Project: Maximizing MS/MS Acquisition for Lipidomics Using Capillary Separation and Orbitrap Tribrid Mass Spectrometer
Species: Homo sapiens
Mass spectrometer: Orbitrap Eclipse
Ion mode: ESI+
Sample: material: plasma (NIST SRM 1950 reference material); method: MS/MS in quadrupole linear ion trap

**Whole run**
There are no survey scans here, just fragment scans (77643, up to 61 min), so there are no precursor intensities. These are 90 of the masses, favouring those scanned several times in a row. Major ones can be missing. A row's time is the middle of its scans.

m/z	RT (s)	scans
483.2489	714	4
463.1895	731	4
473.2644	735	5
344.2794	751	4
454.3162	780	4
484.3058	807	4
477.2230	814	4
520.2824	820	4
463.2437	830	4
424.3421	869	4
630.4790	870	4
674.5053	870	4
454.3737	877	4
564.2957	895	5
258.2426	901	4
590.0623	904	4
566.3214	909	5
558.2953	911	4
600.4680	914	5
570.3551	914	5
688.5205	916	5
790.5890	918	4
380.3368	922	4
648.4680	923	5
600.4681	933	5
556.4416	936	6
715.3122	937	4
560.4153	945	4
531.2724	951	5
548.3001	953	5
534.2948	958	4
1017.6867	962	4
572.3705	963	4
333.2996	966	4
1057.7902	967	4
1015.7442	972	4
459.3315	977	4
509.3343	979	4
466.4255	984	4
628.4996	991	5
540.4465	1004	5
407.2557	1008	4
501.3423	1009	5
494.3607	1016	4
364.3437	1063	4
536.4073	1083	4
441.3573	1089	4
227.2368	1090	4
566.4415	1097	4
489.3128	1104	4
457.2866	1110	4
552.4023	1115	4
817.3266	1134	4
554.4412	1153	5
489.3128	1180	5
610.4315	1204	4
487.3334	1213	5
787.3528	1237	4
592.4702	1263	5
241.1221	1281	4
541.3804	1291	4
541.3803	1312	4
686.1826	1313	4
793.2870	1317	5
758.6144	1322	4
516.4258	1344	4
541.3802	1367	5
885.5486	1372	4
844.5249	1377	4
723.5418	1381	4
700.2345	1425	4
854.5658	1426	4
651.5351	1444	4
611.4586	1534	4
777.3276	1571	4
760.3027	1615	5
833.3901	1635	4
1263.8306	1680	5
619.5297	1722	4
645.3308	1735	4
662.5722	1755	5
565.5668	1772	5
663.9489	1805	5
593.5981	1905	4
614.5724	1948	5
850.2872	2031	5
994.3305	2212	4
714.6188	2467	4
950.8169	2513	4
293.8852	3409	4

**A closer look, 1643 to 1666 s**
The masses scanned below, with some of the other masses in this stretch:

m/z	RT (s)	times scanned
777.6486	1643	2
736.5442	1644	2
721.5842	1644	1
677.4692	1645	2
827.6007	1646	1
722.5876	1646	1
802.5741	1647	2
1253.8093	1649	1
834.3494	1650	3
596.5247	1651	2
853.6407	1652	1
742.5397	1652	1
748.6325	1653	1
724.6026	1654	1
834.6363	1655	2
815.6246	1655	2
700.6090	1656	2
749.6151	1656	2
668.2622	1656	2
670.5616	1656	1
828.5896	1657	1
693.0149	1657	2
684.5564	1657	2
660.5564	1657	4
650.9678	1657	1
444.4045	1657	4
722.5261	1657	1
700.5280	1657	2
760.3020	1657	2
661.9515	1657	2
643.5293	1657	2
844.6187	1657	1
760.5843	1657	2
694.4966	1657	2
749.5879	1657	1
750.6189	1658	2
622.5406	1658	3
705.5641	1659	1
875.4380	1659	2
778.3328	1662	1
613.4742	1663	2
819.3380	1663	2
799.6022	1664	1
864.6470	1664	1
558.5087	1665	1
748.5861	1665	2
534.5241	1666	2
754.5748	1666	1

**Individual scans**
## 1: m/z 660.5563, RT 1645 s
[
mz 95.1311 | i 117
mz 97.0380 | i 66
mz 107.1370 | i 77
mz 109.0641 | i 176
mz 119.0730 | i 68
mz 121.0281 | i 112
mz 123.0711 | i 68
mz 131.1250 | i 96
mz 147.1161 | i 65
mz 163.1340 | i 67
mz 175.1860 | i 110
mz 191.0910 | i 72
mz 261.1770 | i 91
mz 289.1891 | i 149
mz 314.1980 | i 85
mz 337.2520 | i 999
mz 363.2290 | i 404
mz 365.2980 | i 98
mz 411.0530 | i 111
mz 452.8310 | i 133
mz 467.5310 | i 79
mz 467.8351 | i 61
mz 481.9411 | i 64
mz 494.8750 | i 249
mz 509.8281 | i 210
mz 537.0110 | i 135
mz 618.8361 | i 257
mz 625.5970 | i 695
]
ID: Ion formula probably C41H74NO5+.

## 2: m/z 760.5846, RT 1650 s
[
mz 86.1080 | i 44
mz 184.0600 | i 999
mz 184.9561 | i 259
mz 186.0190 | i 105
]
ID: Probably PC 34:1, C42H82NO8P, as [M+H]+. Confidence 0.72.
Peak formulas, by exact mass: 184.0600 C8H10NO4+

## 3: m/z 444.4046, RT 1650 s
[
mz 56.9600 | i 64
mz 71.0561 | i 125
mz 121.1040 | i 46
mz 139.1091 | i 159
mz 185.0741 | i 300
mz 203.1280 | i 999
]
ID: Likely formula C26H50O4 ([M+NH4]+, ion C26H54NO4+). This scan alone may not settle the call. Confidence 0.89.
Candidates for C26H50O4 [M+NH4]+, with the chance of each: bis (2ethylhexyl) sebacate, CCCCC(CC)COC(=O)CCCCCCCCC(=O)OCC(CC)CCCC 0.20 | Dioctyl sebacate, CCCCCCCCOC(=O)CCCCCCCCC(=O)OCCCCCCCC 0.08 | something else 0.72
Peak formulas, by exact mass: 203.1280 C10H19O4+

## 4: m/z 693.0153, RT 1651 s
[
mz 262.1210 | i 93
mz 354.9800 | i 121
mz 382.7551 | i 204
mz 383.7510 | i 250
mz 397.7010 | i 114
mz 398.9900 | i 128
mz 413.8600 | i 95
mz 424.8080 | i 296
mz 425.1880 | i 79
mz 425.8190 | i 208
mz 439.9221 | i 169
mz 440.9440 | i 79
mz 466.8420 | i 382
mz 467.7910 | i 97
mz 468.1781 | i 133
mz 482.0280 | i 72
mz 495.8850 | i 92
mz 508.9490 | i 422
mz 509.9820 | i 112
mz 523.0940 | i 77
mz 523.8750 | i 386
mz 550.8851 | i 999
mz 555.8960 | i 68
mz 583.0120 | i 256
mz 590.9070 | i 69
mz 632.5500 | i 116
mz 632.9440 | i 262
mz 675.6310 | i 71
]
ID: Likely inorganic or metal-containing ion. Confidence 0.65.

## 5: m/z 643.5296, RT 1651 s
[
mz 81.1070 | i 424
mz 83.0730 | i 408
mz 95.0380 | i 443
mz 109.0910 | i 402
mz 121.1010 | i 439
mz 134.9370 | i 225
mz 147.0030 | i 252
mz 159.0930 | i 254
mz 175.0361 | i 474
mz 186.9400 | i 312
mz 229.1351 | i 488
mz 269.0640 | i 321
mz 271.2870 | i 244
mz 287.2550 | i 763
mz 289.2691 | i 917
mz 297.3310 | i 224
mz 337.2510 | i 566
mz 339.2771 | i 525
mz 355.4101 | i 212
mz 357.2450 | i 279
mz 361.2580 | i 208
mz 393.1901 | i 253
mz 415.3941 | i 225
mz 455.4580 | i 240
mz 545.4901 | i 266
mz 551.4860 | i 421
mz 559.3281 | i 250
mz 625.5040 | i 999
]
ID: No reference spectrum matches. Formula: undetermined.

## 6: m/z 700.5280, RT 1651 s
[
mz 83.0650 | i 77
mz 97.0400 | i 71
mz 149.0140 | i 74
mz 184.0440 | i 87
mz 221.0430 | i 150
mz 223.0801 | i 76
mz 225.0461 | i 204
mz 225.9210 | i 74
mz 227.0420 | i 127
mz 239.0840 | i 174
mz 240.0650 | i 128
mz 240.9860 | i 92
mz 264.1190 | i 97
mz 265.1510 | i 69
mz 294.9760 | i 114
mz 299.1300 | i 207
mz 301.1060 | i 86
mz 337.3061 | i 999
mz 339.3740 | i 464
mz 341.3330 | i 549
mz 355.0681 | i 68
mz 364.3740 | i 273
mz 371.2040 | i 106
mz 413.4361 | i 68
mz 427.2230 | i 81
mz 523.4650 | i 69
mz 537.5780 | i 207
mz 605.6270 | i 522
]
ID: Ion formula probably C39H75NO7P+. Some main peaks are unassigned, so the spectrum may be mixed.

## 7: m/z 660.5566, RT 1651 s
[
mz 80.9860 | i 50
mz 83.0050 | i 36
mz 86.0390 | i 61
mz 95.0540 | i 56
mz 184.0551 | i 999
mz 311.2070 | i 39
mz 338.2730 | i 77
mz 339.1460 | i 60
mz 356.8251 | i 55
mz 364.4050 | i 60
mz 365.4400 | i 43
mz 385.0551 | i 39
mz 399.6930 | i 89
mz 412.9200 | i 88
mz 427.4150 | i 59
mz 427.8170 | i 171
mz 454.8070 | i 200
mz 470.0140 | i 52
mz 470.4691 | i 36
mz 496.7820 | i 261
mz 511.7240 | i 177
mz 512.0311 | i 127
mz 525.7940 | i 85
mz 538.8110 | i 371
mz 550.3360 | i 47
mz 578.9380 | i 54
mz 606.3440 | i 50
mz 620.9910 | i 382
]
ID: Ion formula probably C41H74NO5+. Some main peaks are unassigned, so the spectrum may be mixed.

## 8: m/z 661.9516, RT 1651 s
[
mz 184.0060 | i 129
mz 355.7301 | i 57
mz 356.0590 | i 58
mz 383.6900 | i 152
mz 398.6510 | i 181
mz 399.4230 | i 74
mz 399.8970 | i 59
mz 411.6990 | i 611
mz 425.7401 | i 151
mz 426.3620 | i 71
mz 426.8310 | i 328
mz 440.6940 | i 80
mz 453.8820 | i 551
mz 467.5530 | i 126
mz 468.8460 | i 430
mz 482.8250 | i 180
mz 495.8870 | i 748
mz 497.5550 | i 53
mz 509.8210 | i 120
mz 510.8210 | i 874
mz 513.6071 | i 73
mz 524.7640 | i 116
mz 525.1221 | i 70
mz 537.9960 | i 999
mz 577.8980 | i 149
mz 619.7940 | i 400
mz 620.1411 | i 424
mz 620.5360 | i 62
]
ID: Likely inorganic or metal-containing ion. Confidence 0.65.

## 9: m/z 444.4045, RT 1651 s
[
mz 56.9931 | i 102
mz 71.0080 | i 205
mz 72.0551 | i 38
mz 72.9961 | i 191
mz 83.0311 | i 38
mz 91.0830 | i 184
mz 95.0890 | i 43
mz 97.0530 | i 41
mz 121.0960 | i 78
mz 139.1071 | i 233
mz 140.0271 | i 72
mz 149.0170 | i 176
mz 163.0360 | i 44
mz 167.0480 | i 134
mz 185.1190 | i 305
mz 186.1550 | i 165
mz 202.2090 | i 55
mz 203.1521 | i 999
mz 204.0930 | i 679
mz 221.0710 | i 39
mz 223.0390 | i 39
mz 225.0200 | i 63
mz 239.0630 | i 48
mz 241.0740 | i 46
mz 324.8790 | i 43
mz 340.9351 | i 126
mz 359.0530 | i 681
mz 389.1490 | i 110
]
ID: Ion formula probably C26H54NO4+. Some main peaks are unassigned, so the spectrum may be mixed.

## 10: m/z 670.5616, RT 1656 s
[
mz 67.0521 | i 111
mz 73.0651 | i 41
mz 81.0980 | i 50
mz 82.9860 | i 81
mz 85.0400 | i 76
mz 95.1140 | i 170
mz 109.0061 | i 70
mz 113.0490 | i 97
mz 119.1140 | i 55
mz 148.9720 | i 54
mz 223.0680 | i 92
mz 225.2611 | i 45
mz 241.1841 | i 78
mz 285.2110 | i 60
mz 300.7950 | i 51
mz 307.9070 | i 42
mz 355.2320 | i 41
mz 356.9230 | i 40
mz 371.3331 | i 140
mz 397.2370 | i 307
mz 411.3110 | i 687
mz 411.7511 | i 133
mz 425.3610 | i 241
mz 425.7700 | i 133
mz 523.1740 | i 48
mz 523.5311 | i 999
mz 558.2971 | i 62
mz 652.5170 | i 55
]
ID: Ion formula probably C39H76NO7+.

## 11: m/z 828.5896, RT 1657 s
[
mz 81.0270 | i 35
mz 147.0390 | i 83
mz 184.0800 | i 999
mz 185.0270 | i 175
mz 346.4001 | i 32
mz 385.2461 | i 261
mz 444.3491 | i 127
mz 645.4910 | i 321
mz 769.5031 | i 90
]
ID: Ion formula probably C49H83NO7P+. This scan alone may not settle the call.

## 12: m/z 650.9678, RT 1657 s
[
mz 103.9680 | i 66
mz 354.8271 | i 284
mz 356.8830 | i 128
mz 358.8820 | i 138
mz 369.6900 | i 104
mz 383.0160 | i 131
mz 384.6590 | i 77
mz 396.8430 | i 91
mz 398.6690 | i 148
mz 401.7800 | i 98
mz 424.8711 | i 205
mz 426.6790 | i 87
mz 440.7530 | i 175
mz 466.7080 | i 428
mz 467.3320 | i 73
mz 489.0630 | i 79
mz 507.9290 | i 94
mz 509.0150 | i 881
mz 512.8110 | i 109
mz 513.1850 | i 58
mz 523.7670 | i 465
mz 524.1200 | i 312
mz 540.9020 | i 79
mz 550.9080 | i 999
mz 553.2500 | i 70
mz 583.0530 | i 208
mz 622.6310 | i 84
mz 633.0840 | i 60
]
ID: Likely inorganic or metal-containing ion. Confidence 0.65.

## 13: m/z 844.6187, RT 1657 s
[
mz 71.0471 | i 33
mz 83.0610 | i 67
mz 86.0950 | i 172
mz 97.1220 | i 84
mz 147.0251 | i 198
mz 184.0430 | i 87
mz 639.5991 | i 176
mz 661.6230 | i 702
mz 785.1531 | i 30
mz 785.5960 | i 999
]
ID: Ion formula probably C48H88NNaO7P+. This scan alone may not settle the call.

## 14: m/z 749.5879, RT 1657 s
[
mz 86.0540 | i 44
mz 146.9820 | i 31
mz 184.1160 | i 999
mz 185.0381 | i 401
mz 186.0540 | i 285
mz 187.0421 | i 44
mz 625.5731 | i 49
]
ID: Ion formula probably C41H83NO8P+. What was isolated is the M+1 isotope of that ion.

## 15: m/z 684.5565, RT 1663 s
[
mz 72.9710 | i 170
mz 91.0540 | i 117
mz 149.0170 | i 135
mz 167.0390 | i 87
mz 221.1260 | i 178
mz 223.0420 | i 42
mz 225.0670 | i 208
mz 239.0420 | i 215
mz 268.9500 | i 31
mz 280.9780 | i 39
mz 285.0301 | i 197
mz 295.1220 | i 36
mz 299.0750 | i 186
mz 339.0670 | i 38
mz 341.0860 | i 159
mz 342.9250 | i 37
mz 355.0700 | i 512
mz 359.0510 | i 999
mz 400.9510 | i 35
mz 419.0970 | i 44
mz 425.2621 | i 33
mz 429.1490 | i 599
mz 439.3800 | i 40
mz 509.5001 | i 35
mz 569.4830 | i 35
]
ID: Ion formula probably C43H74NO5+. This scan alone may not settle the call. Some main peaks are unassigned, so the spectrum may be mixed.

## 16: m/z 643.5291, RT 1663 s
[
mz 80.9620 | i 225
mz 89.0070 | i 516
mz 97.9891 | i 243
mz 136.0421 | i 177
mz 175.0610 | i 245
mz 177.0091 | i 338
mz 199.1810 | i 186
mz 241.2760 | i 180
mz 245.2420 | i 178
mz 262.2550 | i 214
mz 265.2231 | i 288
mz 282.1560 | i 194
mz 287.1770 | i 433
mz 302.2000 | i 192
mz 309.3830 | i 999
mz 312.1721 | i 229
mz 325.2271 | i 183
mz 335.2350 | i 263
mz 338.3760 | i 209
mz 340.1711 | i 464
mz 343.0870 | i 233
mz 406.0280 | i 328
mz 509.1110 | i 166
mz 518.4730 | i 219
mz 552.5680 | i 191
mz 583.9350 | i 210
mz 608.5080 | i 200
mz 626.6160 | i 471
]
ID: Ion formula probably C41H71O5+. This ion alone may not settle the call. Some main peaks are unassigned, so the spectrum may be mixed.

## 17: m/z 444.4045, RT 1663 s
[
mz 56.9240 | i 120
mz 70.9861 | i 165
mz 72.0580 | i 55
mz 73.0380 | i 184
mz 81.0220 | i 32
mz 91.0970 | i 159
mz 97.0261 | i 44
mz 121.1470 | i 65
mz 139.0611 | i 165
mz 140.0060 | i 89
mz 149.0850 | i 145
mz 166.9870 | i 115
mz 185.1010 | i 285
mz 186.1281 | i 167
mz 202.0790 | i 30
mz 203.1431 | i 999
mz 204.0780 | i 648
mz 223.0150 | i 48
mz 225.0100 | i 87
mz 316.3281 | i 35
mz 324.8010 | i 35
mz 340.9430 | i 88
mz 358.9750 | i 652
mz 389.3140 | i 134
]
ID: Ion formula probably C26H54NO4+. Some main peaks are unassigned, so the spectrum may be mixed.

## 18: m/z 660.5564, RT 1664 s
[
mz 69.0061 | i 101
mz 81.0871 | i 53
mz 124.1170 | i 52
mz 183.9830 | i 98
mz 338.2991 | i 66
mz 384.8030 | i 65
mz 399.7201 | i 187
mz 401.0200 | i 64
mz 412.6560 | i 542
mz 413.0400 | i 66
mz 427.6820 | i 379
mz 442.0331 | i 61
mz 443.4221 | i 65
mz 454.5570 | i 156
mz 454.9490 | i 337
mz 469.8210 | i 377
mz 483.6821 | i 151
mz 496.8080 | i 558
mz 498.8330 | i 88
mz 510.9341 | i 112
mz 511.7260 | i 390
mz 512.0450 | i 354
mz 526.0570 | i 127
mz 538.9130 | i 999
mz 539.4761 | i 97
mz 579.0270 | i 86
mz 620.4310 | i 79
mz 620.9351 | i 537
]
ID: Ion formula probably C41H74NO5+. This scan alone may not settle the call. Some main peaks are unassigned, so the spectrum may be mixed.

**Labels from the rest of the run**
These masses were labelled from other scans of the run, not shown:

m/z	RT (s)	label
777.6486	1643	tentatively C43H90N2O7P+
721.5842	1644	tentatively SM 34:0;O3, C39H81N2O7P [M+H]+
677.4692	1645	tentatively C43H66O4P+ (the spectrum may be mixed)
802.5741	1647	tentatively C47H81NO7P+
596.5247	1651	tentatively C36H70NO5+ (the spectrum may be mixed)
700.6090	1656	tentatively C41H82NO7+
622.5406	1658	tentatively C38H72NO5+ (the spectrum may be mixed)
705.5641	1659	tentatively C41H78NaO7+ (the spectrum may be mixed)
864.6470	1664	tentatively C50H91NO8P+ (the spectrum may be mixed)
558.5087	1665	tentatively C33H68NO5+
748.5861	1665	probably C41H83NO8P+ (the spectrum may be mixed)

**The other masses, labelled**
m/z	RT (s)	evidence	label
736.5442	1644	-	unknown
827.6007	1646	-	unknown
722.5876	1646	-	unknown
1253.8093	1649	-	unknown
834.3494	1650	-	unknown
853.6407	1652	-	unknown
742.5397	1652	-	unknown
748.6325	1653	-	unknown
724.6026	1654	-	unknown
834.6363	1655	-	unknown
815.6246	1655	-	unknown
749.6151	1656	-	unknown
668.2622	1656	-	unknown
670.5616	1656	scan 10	tentatively C39H76NO7+
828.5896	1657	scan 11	tentatively C49H83NO7P+
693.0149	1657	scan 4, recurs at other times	probably an inorganic or metal-containing ion (perhaps background, or a peak's tail)
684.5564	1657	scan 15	tentatively C43H74NO5+ (the spectrum may be mixed)
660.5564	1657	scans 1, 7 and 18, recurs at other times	tentatively C41H74NO5+ (perhaps background, or a peak's tail)
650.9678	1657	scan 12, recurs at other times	probably an inorganic or metal-containing ion (perhaps background, or a peak's tail)
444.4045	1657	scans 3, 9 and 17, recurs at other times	probably C26H50O4 [M+NH4]+ (perhaps background, or a peak's tail)
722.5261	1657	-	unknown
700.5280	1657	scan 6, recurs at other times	tentatively C39H75NO7P+ (the spectrum may be mixed) (perhaps background, or a peak's tail)
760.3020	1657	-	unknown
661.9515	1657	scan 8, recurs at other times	probably an inorganic or metal-containing ion (perhaps background, or a peak's tail)
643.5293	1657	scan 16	tentatively C41H71O5+ (the spectrum may be mixed)
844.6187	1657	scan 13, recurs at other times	tentatively C48H88NNaO7P+ (perhaps background, or a peak's tail)
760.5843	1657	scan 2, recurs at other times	likely PC 34:1, C42H82NO8P [M+H]+ (perhaps background, or a peak's tail)
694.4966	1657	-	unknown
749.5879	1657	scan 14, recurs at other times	perhaps an isotope peak of C41H83NO8P+ (perhaps background, or a peak's tail)
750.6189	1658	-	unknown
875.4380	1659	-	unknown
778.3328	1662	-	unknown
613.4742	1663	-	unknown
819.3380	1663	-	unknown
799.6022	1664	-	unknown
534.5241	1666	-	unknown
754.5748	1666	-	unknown